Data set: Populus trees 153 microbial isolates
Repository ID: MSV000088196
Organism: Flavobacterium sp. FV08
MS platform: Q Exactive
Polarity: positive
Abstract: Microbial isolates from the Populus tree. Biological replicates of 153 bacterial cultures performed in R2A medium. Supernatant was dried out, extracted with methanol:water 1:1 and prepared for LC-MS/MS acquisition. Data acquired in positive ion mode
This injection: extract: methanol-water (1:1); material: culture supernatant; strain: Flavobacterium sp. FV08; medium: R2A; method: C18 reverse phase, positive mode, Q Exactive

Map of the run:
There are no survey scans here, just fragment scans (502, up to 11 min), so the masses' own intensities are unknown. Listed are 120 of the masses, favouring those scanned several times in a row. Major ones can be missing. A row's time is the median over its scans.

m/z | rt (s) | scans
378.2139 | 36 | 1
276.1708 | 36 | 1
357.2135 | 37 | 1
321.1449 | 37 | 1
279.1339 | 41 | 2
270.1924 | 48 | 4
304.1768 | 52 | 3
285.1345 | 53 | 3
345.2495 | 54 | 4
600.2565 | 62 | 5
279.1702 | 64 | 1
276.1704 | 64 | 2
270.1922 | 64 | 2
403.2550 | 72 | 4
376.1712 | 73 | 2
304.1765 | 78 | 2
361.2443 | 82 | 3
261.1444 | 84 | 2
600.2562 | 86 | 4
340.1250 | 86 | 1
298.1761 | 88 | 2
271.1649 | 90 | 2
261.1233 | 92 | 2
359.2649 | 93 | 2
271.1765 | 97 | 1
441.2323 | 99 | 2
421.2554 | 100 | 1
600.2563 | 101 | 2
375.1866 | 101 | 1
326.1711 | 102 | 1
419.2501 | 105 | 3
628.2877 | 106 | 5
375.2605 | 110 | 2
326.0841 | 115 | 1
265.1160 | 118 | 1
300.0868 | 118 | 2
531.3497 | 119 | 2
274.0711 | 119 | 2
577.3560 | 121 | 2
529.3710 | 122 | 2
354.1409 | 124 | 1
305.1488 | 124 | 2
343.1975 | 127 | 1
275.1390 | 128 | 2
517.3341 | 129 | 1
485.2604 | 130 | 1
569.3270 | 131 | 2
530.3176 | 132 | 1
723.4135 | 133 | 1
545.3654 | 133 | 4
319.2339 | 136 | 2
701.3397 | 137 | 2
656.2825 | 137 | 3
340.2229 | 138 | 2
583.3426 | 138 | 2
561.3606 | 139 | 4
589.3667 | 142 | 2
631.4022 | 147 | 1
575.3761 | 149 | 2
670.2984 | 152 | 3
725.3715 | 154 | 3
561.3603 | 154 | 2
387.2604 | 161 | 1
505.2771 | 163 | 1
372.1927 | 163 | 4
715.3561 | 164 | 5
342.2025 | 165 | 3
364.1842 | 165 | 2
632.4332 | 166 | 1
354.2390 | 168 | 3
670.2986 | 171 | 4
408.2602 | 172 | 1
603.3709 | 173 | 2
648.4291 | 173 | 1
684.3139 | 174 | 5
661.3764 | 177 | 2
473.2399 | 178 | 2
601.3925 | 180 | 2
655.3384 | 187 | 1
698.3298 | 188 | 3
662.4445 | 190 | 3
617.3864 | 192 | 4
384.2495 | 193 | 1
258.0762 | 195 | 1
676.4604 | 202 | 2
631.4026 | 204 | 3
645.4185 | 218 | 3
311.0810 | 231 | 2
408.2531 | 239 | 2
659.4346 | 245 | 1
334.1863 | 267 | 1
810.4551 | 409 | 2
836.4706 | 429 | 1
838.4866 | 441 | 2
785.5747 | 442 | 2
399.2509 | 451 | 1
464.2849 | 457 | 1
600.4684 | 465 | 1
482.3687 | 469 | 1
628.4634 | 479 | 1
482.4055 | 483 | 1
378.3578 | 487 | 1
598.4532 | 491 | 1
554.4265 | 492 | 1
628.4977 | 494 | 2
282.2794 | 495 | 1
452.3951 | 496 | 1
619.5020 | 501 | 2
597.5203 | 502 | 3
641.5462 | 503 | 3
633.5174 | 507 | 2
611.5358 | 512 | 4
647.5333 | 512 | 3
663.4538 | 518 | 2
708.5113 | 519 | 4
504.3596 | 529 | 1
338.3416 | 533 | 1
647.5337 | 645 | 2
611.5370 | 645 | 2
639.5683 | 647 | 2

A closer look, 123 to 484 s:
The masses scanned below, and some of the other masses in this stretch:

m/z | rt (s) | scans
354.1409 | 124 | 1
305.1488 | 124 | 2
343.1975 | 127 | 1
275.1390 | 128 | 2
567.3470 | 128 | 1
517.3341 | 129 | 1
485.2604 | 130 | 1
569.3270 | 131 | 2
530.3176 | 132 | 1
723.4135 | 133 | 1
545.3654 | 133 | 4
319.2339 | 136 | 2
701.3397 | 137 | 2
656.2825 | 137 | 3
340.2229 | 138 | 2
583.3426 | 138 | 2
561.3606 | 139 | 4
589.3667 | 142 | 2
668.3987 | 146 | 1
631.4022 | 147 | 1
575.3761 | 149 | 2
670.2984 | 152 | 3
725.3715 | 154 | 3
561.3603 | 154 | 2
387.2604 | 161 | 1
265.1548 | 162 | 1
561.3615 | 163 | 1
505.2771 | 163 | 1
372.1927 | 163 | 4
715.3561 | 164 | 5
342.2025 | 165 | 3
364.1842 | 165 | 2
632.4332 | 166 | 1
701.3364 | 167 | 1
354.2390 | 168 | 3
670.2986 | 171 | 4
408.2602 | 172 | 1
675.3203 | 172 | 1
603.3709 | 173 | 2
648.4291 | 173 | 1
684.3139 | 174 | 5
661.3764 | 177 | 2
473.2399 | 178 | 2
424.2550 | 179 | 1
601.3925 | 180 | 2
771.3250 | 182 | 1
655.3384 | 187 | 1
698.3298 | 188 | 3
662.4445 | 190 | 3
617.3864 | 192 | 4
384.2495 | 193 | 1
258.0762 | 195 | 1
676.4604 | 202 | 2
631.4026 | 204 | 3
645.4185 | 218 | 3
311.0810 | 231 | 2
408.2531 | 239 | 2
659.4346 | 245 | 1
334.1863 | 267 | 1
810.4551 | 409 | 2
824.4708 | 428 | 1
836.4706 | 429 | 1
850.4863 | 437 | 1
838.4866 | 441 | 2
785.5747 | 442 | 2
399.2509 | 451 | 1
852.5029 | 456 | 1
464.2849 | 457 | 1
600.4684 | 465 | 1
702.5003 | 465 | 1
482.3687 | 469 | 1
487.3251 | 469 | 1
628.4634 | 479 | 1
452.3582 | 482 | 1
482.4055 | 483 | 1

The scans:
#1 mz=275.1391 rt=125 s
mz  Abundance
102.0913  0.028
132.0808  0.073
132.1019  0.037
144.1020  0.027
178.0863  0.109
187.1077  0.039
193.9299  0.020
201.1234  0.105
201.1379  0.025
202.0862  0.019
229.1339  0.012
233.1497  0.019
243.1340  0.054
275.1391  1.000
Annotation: Tentative composition C15H19N2O3+. (p = 0.82).
Peaks: 102.0913 C5H12NO+ | 132.0808 C9H10N+ | 132.1019 C6H14NO2+ | 144.1020 C7H14NO2+ | 178.0863 C10H12NO2+ loss of C5H7NO | 187.1077 C8H15N2O3+ loss of C7H4 | 201.1379 C13H17N2+ loss of C2H2O3 | 202.0862 C12H12NO2+ loss of C3H7NO | 229.1339 C14H17N2O+ loss of CH2O2 | 275.1391 precursor

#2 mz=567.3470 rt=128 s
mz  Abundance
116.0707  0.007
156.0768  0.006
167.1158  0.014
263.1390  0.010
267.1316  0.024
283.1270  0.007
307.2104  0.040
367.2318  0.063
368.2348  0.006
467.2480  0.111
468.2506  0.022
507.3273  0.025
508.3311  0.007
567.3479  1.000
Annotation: Likely formula C25H48N6O7 ([M+Na]+, ion C25H48N6NaO7+). (p = 0.93).
Structure candidates for C25H48N6O7 [M+Na]+, most likely first: CC(=O)NCCCCCNC(=O)CCC(=O)N(O)CCCCCNC(=O)CCC(=O)N(O)CCCCCN (20%) | CC(=O)N(O)CCCCCNC(=O)CCC(=O)NCCCCCNC(=O)CCC(=O)N(O)CCCCCN (11%) | CC(=O)N(O)CCCCCNC(=O)CCC(=O)N(O)CCCCCNC(=O)CCC(=O)NCCCCCN (10%) | none of these (59%)
Peaks: 116.0707 C5H10NO2+ | 156.0768 C6H10N3O2+ | 167.1158 C7H16N2NaO+ | 263.1390 C14H19N2O3+ | 267.1316 C11H20N2NaO4+ | 283.1270 C11H20N2NaO5+ | 307.2104 C14H28N4NaO2+ | 367.2318 C16H32N4NaO4+ | 467.2480 C20H36N4NaO7+ | 507.3273 C23H44N6NaO5+ loss of C2H4O2 | 567.3479 precursor

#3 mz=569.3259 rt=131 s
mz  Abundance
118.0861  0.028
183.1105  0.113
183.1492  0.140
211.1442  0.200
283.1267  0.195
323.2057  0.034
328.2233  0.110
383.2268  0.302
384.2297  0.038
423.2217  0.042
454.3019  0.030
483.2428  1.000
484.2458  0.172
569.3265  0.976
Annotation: Likely formula C24H46N6O8 ([M+Na]+, ion C24H46N6NaO8+). (p = 0.96).
Structure candidates for C24H46N6O8 [M+Na]+, most likely first: CC(=O)N(O)CCCCCNC(=O)CCC(=O)N(O)CCCCCNC(=O)CCC(=O)N(O)CCCCN (49%) | CC(=O)N(O)CCCCN=C(O)CCC(=O)N(O)CCCCCN=C(O)CCC(=O)N(O)CCCCCN (6%) | none of these (45%)
Peaks: 183.1105 C7H16N2NaO2+ | 183.1492 C10H19N2O+ | 211.1442 C11H19N2O2+ | 283.1267 C11H20N2NaO5+ | 328.2233 C16H30N3O4+ | 383.2268 C16H32N4NaO5+ | 423.2217 C18H32N4NaO6+ | 483.2428 C20H36N4NaO8+ loss of C4H10N2 | 569.3265 precursor

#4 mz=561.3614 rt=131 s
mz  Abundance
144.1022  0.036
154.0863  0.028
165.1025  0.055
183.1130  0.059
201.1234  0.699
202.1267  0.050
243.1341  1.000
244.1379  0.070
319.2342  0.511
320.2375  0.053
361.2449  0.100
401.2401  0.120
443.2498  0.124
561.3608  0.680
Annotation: deferoxamine, C25H48N6O8, [M+H]+, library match (level 2). SMILES CC(=O)N(O)CCCCCNC(=O)CCC(=O)N(O)CCCCCNC(=O)CCC(=O)N(O)CCCCCN.
Peaks: 144.1022 C7H14NO2+ from *CCCCCN(O)C(C)=O | 154.0863 C8H12NO2+ | 165.1025 C9H13N2O+ | 183.1130 C9H15N2O2+ | 201.1234 C9H17N2O3+ | 243.1341 C11H19N2O4+ from *C(=O)CCC(=O)NCCCCCN(O)C(C)=O | 319.2342 C14H31N4O4+ from *N(O)CCCCCNC(=O)CCC(=O)N(O)CCCCCN | 361.2449 C16H33N4O5+ | 401.2401 C18H33N4O6+ | 443.2498 C20H35N4O7+ | 561.3608 precursor

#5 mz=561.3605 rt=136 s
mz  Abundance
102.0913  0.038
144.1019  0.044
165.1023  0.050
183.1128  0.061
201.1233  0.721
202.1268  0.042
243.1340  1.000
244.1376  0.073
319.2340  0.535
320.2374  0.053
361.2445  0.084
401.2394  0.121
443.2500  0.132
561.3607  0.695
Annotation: deferoxamine, C25H48N6O8, [M+H]+, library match (level 2). SMILES ON(CCCCCNC(=O)CCC(=O)N(O)CCCCCNC(=O)CCC(=O)N(O)CCCCCN)C(C)=O.
Peaks: 102.0913 C5H12NO+ | 144.1019 C7H14NO2+ from *CCCCCN(O)C(C)=O | 165.1023 C9H13N2O+ | 183.1128 C9H15N2O2+ | 201.1233 C9H17N2O3+ | 243.1340 C11H19N2O4+ from *C(=O)CCC(=O)NCCCCCN(O)C(C)=O | 319.2340 C14H31N4O4+ from *N(O)CCCCCNC(=O)CCC(=O)N(O)CCCCCN | 361.2445 C16H33N4O5+ | 401.2394 C18H33N4O6+ | 443.2500 C20H35N4O7+ | 561.3607 precursor

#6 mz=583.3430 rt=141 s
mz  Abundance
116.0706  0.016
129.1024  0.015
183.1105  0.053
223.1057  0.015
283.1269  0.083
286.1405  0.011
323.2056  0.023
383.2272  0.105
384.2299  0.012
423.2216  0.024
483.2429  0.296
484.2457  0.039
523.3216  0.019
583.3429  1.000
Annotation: Comes out with scan 4, and the two masses fit one molecule, C25H48N6O8, as [M+H]+ there and [M+Na]+ here. [M+Na]+ of C25H48N6O8: deferoxamine, CC(=O)N(O)CCCCCNC(=O)CCC(=O)N(O)CCCCCNC(=O)CCC(=O)N(O)CCCCCN, or an isomer much like it. (p = 0.97).
Structure candidates for C25H48N6O8 [M+Na]+, most likely first: deferoxamine, CC(=O)N(O)CCCCCNC(=O)CCC(=O)N(O)CCCCCNC(=O)CCC(=O)N(O)CCCCCN (35%) | CCCC(CNC(=O)CCC(=O)N(O)CCCCCN)N(O)C(=O)CCC(=O)NCCCCCN(O)C(C)=O (10%) | CCC(=O)N(C(=O)N(O)CCCCCN)C(CC)CCN(O)C(=O)CCC(=O)NCCCCCN(O)C(C)=O (9%) | CC(=O)ONCCCCCNC(=O)CCC(=O)N(O)CCCCCNC(=O)CCC(=O)N(O)CCCCCN (8%) | none of these (38%)
Peaks: 116.0706 C5H10NO2+ | 129.1024 C6H13N2O+ | 183.1105 C7H16N2NaO2+ | 223.1057 C9H16N2NaO3+ | 283.1269 C11H20N2NaO5+ | 383.2272 C16H32N4NaO5+ | 483.2429 C20H36N4NaO8+ | 523.3216 C23H44N6NaO6+ loss of C2H4O2 | 583.3429 precursor

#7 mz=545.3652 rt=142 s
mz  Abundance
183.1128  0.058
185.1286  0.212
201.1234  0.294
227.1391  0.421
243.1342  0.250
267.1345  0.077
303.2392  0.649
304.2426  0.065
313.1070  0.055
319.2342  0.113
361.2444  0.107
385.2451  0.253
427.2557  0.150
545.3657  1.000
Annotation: Composition C25H49N6O7+; not identified further. (p = 1.00).
Peaks: 183.1128 C9H15N2O2+ | 185.1286 C9H17N2O2+ | 201.1234 C9H17N2O3+ | 227.1391 C11H19N2O3+ | 243.1342 C11H19N2O4+ | 303.2392 C14H31N4O3+ | 319.2342 C14H31N4O4+ | 361.2444 C16H33N4O5+ | 385.2451 C18H33N4O5+ | 427.2557 C20H35N4O6+ | 545.3657 precursor

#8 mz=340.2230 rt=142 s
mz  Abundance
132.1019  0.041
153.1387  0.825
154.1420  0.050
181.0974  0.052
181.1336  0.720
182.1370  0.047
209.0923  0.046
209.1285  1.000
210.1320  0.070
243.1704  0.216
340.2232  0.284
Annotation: Likely formula C17H29N3O4 ([M+H]+, ion C17H30N3O4+). (p = 0.98).
Peaks: 132.1019 C6H14NO2+ | 153.1387 C9H17N2+ | 181.0974 C9H13N2O2+ | 181.1336 C10H17N2O+ | 209.0923 C10H13N2O3+ | 209.1285 C11H17N2O2+ | 243.1704 C12H23N2O3+ loss of C5H7NO | 340.2232 precursor

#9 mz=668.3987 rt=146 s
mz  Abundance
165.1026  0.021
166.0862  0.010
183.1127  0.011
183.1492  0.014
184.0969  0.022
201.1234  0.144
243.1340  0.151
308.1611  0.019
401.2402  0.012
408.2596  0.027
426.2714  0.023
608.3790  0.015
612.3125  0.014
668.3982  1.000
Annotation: Losses from the precursor: C2H4O2 to 608.3790. Fragments with one fitting formula: 165.1026 C9H13N2O+.

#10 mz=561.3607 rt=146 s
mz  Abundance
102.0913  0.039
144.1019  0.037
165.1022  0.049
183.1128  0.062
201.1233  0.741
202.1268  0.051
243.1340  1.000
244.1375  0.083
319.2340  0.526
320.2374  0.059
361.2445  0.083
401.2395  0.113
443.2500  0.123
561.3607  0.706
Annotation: deferoxamine, C25H48N6O8, [M+H]+, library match (level 2). SMILES CC(=O)N(O)CCCCCNC(=O)CCC(=O)N(O)CCCCCNC(=O)CCC(=O)N(O)CCCCCN.
Peaks: 102.0913 C5H12NO+ | 144.1019 C7H14NO2+ from *CCCCCN(O)C(C)=O | 165.1022 C9H13N2O+ | 183.1128 C9H15N2O2+ | 201.1233 C9H17N2O3+ | 243.1340 C11H19N2O4+ from *C(=O)CCC(=O)NCCCCCN(O)C(C)=O | 319.2340 C14H31N4O4+ from *N(O)CCCCCNC(=O)CCC(=O)N(O)CCCCCN | 361.2445 C16H33N4O5+ | 401.2395 C18H33N4O6+ | 443.2500 C20H35N4O7+ | 561.3607 precursor

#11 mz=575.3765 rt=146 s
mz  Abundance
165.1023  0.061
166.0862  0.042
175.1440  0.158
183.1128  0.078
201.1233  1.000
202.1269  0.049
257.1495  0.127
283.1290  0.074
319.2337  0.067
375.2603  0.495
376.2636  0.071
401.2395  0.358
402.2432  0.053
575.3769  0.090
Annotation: Likely formula C26H50N6O8 ([M+H]+, ion C26H51N6O8+). (p = 0.99).
Structure candidates for C26H50N6O8 [M+H]+, most likely first: CCC(=O)N(O)CCCCCNC(=O)CCC(=O)N(O)CCCCCNC(=O)CCC(=O)N(O)CCCCCN (45%) | CC(=O)N(O)CCCCCCNC(=O)CCC(=O)N(O)CCCCCNC(=O)CCC(=O)N(O)CCCCCN (in silico) (5%) | none of these (50%)
Peaks: 165.1023 C9H13N2O+ | 166.0862 C9H12NO2+ | 175.1440 C8H19N2O2+ | 183.1128 C9H15N2O2+ | 201.1233 C9H17N2O3+ | 257.1495 C12H21N2O4+ | 283.1290 C13H19N2O5+ | 319.2337 C14H31N4O4+ | 375.2603 C17H35N4O5+ | 401.2395 C18H33N4O6+ | 575.3769 precursor

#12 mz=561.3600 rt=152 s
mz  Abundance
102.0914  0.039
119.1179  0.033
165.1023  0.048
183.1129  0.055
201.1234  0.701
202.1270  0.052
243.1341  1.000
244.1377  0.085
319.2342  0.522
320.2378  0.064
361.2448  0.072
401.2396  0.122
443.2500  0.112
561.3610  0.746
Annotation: [M+H]+, C25H48N6O8, CC(=O)N(O)CCCCCNC(=O)CCC(=O)N(O)CCCCCNC(=O)CCC(=O)N(O)CCCCCN, deferoxamine [level 2].
Peaks: 102.0914 C5H12NO+ | 119.1179 C5H15N2O+ from *N(O)CCCCCN | 165.1023 C9H13N2O+ | 183.1129 C9H15N2O2+ | 201.1234 C9H17N2O3+ | 243.1341 C11H19N2O4+ from *C(=O)CCC(=O)NCCCCCN(O)C(C)=O | 319.2342 C14H31N4O4+ from *N(O)CCCCCNC(=O)CCC(=O)N(O)CCCCCN | 361.2448 C16H33N4O5+ | 401.2396 C18H33N4O6+ | 443.2500 C20H35N4O7+ | 561.3610 precursor

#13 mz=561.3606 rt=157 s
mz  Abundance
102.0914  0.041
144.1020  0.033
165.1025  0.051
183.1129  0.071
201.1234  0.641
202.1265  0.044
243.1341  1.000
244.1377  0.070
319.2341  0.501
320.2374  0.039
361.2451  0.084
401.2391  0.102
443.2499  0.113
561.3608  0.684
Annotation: Neutral formula C25H48N6O8 ([M+H]+); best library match deferoxamine, SMILES CC(=O)N(O)CCCCCNC(=O)CCC(=O)N(O)CCCCCNC(=O)CCC(=O)N(O)CCCCCN.
Peaks: 102.0914 C5H12NO+ | 144.1020 C7H14NO2+ from *CCCCCN(O)C(C)=O | 165.1025 C9H13N2O+ | 183.1129 C9H15N2O2+ | 201.1234 C9H17N2O3+ | 243.1341 C11H19N2O4+ from *C(=O)CCC(=O)NCCCCCN(O)C(C)=O | 319.2341 C14H31N4O4+ from *N(O)CCCCCNC(=O)CCC(=O)N(O)CCCCCN | 361.2451 C16H33N4O5+ | 401.2391 C18H33N4O6+ | 443.2499 C20H35N4O7+ | 561.3608 precursor

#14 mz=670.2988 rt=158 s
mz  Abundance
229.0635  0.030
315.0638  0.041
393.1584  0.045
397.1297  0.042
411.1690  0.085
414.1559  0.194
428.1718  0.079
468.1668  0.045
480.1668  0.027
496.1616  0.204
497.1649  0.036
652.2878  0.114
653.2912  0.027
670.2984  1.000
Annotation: The ion is best explained as C32H41FN7O8+.
Peaks: 229.0635 C10H6FN6+ | 496.1616 C24H23FN5O6+ | 652.2878 C32H39FN7O7+ loss of H2O | 670.2984 precursor

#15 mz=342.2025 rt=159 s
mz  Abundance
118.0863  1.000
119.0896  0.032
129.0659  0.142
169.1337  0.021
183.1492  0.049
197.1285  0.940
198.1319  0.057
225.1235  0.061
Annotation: Tentative composition C16H28N3O5+. (p = 0.85).
Peaks: 118.0863 C5H12NO2+ | 129.0659 C5H9N2O2+ | 183.1492 C10H19N2O+ | 197.1285 C10H17N2O2+ | 225.1235 C11H17N2O3+

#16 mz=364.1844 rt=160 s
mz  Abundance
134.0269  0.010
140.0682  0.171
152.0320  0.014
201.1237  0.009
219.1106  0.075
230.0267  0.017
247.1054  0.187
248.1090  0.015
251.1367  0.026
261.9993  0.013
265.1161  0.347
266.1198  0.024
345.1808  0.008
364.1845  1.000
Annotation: Likely formula C16H27N3O5 ([M+Na]+, ion C16H27N3NaO5+). (p = 0.99).
Peaks: 140.0682 C5H11NNaO2+ | 152.0320 C5H7NNaO3+ | 219.1106 C10H16N2NaO2+ | 247.1054 C11H16N2NaO3+ | 251.1367 C11H20N2NaO3+ | 265.1161 C11H18N2NaO4+ loss of C5H9NO | 364.1845 precursor

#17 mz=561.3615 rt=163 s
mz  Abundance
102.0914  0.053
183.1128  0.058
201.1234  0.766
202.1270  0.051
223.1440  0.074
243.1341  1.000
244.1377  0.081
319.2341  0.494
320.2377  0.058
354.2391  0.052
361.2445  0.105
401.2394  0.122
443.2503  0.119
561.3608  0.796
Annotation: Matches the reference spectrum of deferoxamine. Formula C25H48N6O8, ion [M+H]+, structure CC(=O)N(O)CCCCCNC(=O)CCC(=O)N(O)CCCCCNC(=O)CCC(=O)N(O)CCCCCN. A positional isomer or stereoisomer could give the same spectrum.
Peaks: 102.0914 C5H12NO+ | 183.1128 C9H15N2O2+ | 201.1234 C9H17N2O3+ | 243.1341 C11H19N2O4+ from *C(=O)CCC(=O)NCCCCCN(O)C(C)=O | 319.2341 C14H31N4O4+ from *N(O)CCCCCNC(=O)CCC(=O)N(O)CCCCCN | 361.2445 C16H33N4O5+ | 401.2394 C18H33N4O6+ | 443.2503 C20H35N4O7+ | 561.3608 precursor

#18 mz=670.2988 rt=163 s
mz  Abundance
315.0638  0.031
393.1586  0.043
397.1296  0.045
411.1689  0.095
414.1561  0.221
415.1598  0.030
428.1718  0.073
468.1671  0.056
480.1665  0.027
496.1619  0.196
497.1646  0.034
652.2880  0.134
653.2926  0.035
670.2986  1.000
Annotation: Formula only (level 4): ion C35H43ClF2N5O4+; adduct uncertain.
Peaks: 315.0638 C15H12ClN4O2+ | 393.1586 C20H26ClN2O4+ | 397.1296 C20H18FN4O4+ | 411.1689 C26H26ClF2+ | 468.1671 C28H27ClF2O2+• | 652.2880 C35H41ClF2N5O3+ loss of H2O | 670.2986 precursor

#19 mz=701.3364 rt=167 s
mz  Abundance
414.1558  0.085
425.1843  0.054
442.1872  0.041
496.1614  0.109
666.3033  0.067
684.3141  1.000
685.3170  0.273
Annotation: Not annotated.

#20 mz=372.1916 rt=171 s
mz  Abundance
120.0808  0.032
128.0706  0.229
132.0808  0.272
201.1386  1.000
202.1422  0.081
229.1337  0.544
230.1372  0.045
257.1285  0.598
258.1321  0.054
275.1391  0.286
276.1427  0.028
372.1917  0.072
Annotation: Likely formula C20H25N3O4 ([M+H]+, ion C20H26N3O4+). (p = 0.98). Class: Carboxylic acids and derivatives.
Peaks: 128.0706 C6H10NO2+ | 132.0808 C9H10N+ | 201.1386 C13H17N2+ | 229.1337 C14H17N2O+ | 257.1285 C15H17N2O2+ | 275.1391 C15H19N2O3+ loss of C5H7NO | 372.1917 precursor

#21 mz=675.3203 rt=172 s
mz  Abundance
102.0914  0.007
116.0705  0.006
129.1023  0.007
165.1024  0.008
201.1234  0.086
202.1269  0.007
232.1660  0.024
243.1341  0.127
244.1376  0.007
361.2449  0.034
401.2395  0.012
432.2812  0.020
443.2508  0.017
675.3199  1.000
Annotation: Fragments with one fitting formula: 165.1024 C9H13N2O+, 129.1023 C6H13N2O+, 102.0914 C5H12NO+.

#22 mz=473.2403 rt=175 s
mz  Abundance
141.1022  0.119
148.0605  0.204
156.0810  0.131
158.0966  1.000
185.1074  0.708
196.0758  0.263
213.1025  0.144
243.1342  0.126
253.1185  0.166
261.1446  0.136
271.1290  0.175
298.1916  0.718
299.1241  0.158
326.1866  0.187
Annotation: Likely formula C24H32N4O6 ([M+H]+, ion C24H33N4O6+). (p = 0.98).
Peaks: 141.1022 C7H13N2O+ | 148.0605 C5H10NO4+ | 156.0810 C11H10N+ | 158.0966 C11H12N+ | 185.1074 C12H13N2+ | 196.0758 C13H10NO+ | 213.1025 C13H13N2O+ | 243.1342 C11H19N2O4+ | 253.1185 C12H17N2O4+ | 261.1446 C11H21N2O5+ | 271.1290 C12H19N2O5+ | 298.1916 C18H24N3O+ | 299.1241 C13H19N2O6+ | 326.1866 C19H24N3O2+

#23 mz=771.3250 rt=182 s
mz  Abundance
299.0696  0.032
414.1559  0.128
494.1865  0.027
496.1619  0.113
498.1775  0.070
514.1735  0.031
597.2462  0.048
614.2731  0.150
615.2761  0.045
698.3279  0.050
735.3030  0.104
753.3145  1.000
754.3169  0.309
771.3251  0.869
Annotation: Losses from the precursor: H2O to 753.3145, 2 H2O to 735.3030.

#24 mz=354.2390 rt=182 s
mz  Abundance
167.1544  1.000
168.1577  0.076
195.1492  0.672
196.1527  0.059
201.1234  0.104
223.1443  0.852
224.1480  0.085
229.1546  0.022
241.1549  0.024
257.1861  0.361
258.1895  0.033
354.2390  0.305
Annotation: Likely formula C18H31N3O4 ([M+H]+, ion C18H32N3O4+). (p = 0.92).
Peaks: 167.1544 C10H19N2+ | 195.1492 C11H19N2O+ | 201.1234 C9H17N2O3+ | 223.1443 C12H19N2O2+ | 257.1861 C13H25N2O3+ loss of C5H7NO | 354.2390 precursor

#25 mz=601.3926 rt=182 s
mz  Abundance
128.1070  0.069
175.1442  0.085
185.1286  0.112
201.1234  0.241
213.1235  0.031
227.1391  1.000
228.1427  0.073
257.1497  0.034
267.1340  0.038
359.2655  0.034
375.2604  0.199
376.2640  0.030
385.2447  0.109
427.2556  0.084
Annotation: Likely formula C28H52N6O8 ([M+H]+, ion C28H53N6O8+). (p = 0.94).
Structure candidates for C28H52N6O8 [M+H]+, most likely first: CCC(=O)NCCCCCN(O)C(=O)CCC(=O)NCCCCCN(O)C(=O)CCC(=O)NCCCCCNC(C)=O (in silico) (17%) | CC(=O)NCCCCCNC(=O)CCC(=O)N(O)CCCCCNC(=O)CCC(=O)NCCCCCNC(=O)CCO (6%) | none of these (77%)
Peaks: 128.1070 C7H14NO+ | 175.1442 C8H19N2O2+ | 185.1286 C9H17N2O2+ | 201.1234 C9H17N2O3+ | 227.1391 C11H19N2O3+ | 375.2604 C17H35N4O5+ | 385.2447 C18H33N4O5+ | 427.2556 C20H35N4O6+

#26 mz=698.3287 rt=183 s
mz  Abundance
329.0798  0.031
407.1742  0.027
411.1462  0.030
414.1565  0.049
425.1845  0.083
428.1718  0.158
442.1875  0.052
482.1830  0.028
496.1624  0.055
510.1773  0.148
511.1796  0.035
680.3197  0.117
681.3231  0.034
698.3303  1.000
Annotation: Losses from the precursor: H2O to 680.3197. Candidate ion formulas, none certain: C36H48N3O11+ 0.30.

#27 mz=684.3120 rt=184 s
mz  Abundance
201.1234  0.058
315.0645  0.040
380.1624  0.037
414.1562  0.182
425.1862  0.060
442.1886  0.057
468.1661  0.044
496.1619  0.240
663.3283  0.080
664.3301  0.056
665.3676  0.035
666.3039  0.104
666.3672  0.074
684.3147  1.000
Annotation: Best formula C34H40F3N7O5 as [M+H]+; not identified further.
Peaks: 201.1234 C9H17N2O3+ | 496.1619 C27H23F3N2O4+• | 666.3039 C34H39F3N7O4+ loss of H2O | 684.3147 precursor

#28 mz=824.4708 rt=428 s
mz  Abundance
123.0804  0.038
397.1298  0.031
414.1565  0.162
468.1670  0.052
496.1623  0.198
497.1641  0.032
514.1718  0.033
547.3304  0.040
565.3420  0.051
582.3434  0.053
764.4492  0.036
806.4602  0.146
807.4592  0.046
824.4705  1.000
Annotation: Losses from the precursor: H2O to 806.4602, C2H4O2 to 764.4492. Fragments with one fitting formula: 123.0804 C8H11O+.

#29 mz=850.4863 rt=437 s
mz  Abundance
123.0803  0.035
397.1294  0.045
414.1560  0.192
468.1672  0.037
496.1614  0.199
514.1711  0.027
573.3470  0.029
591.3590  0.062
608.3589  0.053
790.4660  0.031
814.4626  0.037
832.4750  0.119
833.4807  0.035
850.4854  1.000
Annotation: Losses from the precursor: H2O to 832.4750, C2H4O2 to 790.4660. Fragments with one fitting formula: 123.0803 C8H11O+.

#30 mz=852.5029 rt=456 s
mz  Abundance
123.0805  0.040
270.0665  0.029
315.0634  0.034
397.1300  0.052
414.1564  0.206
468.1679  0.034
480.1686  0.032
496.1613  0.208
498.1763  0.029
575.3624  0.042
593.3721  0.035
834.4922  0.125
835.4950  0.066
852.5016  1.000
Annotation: Losses from the precursor: H2O to 834.4922. Fragments with one fitting formula: 123.0805 C8H11O+.

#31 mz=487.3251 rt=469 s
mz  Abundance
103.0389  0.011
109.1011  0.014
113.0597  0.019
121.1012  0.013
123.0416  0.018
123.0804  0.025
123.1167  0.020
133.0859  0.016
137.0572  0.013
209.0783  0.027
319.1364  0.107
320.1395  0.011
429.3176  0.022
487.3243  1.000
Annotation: Likely formula C24H48O8 ([M+Na]+, ion C24H48NaO8+). (p = 0.83).
Structure candidates for C24H48O8 [M+Na]+, most likely first: 3,6,9,12,15,18-Hexaoxatriacontanoic acid, CCCCCCCCCCCCOCCOCCOCCOCCOCCOCC(=O)O (18%) | none of these (82%)
Peaks: 103.0389 C4H7O3+ | 109.1011 C8H13+ | 113.0597 C6H9O2+ | 121.1012 C9H13+ | 123.0416 C5H8NaO2+ | 123.0804 C8H11O+ | 123.1167 C9H15+ | 133.0859 C6H13O3+ | 137.0572 C6H10NaO2+ | 319.1364 C12H24NaO8+ | 429.3176 C22H46NaO6+ loss of C2H2O2 | 487.3243 precursor

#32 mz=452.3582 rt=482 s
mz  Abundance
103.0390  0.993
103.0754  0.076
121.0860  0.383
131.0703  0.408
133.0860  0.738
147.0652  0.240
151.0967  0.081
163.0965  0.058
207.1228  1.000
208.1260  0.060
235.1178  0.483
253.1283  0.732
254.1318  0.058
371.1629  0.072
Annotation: Likely formula C23H46O7 ([M+NH4]+, ion C23H50NO7+). This scan alone may not settle the call. (p = 0.89).
Structure candidates for C23H46O7 [M+NH4]+, most likely first: CCCCCCCCCCCCCOC(=O)COCCOCCOCCOCCO (8%) | CCCCCCCCCCCCCOCCOCCOCCOCCOCC(=O)O (3%) | none of these (89%)
Peaks: 103.0390 C4H7O3+ | 103.0754 C5H11O2+ | 121.0860 C5H13O3+ | 131.0703 C6H11O3+ | 133.0860 C6H13O3+ | 147.0652 C6H11O4+ | 151.0967 C6H15O4+ | 163.0965 C7H15O4+ | 207.1228 C9H19O5+ | 235.1178 C10H19O6+ | 253.1283 C10H21O7+

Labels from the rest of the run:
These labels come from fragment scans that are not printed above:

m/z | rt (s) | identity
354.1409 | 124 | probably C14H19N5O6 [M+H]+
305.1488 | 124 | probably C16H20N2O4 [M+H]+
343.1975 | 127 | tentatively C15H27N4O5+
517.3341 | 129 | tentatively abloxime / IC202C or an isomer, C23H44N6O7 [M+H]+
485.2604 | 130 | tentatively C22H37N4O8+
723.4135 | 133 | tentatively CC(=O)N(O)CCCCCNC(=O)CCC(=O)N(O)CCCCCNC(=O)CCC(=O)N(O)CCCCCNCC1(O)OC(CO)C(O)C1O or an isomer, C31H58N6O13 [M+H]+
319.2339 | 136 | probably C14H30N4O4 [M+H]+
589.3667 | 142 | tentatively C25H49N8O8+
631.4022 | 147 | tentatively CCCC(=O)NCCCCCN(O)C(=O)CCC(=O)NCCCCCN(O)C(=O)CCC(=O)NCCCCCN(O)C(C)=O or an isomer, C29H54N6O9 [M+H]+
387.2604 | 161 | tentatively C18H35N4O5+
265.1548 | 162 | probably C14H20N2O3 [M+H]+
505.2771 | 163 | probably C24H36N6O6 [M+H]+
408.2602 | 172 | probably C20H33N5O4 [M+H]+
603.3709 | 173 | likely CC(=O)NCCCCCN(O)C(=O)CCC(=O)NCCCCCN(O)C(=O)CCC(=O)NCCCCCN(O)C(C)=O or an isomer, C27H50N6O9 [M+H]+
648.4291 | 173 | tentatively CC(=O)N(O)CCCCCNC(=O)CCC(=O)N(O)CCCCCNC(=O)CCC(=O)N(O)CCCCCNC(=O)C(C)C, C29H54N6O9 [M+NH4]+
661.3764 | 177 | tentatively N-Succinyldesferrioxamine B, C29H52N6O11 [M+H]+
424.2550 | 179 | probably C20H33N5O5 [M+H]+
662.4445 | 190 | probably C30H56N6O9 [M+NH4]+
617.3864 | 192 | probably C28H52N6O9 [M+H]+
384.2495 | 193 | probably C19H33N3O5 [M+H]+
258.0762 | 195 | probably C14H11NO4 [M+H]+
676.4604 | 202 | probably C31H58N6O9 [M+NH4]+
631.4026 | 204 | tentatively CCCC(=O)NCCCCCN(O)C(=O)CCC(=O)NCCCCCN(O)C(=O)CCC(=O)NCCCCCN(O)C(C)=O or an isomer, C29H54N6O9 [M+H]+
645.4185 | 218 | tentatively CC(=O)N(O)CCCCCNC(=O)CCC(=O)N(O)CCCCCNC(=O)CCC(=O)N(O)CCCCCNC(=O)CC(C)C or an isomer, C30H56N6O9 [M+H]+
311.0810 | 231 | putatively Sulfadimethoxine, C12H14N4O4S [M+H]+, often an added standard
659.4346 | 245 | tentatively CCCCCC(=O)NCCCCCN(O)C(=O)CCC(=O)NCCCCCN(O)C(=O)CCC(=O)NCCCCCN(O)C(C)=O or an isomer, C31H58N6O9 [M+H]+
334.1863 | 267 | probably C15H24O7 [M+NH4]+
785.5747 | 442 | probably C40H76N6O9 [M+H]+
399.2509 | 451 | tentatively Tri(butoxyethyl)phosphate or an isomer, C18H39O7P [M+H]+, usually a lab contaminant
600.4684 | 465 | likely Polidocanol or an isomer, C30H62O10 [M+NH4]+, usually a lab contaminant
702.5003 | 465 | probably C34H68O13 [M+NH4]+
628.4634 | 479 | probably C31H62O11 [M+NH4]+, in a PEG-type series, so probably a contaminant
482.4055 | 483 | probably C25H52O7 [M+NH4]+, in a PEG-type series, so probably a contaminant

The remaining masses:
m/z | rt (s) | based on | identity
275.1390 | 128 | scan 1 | tentatively C15H19N2O3+
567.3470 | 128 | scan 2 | probably C25H48N6O7 [M+Na]+
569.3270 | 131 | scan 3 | probably C24H46N6O8 [M+Na]+
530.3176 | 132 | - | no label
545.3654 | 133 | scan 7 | C25H49N6O7+
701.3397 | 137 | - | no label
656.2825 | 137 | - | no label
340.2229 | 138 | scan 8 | probably C17H29N3O4 [M+H]+
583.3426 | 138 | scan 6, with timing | probably [M+Na]+ of the molecule that gives 561.3606 (putatively deferoxamine)
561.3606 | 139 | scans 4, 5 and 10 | putatively deferoxamine, C25H48N6O8 [M+H]+
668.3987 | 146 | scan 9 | no label
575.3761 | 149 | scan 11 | probably C26H50N6O8 [M+H]+
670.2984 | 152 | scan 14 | C32H41FN7O8+
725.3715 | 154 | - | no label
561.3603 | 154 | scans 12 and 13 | putatively deferoxamine, C25H48N6O8 [M+H]+
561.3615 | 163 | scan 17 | putatively deferoxamine, C25H48N6O8 [M+H]+
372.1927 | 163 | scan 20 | probably C20H25N3O4 [M+H]+
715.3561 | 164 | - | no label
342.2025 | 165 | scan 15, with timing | probably [M+H]+ of the molecule that gives 364.1842 (C16H27N3O5)
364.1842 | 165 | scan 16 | probably C16H27N3O5 [M+Na]+
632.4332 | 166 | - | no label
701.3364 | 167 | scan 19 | no label
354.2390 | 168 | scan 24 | probably C18H31N3O4 [M+H]+
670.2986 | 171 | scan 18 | C35H43ClF2N5O4+
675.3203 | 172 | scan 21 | no label
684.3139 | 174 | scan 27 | probably C34H40F3N7O5 [M+H]+
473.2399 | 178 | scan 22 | probably C24H32N4O6 [M+H]+
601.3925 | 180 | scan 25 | probably C28H52N6O8 [M+H]+
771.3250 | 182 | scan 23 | no label
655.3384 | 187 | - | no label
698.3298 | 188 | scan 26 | no label
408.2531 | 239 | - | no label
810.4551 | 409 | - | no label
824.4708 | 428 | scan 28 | no label
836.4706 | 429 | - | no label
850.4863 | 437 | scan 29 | no label
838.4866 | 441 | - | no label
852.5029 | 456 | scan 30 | no label
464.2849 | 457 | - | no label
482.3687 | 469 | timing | probably [M+NH4]+ of the molecule that gives 487.3251 (C24H48O8)
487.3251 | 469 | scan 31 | probably C24H48O8 [M+Na]+
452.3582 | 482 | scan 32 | probably C23H46O7 [M+NH4]+, in a PEG-type series, so probably a contaminant

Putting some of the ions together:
- At 139 s, 2 masses probably come from one molecule, putatively deferoxamine (C25H48N6O8): 561.3606 [M+H]+ and 583.3426 [M+Na]+.
- At 165 s, 2 masses probably come from one molecule, C16H27N3O5: 364.1842 [M+Na]+ and 342.2025 [M+H]+.
- At 469 s, 2 masses probably come from one molecule, C24H48O8: 487.3251 [M+Na]+ and 482.3687 [M+NH4]+.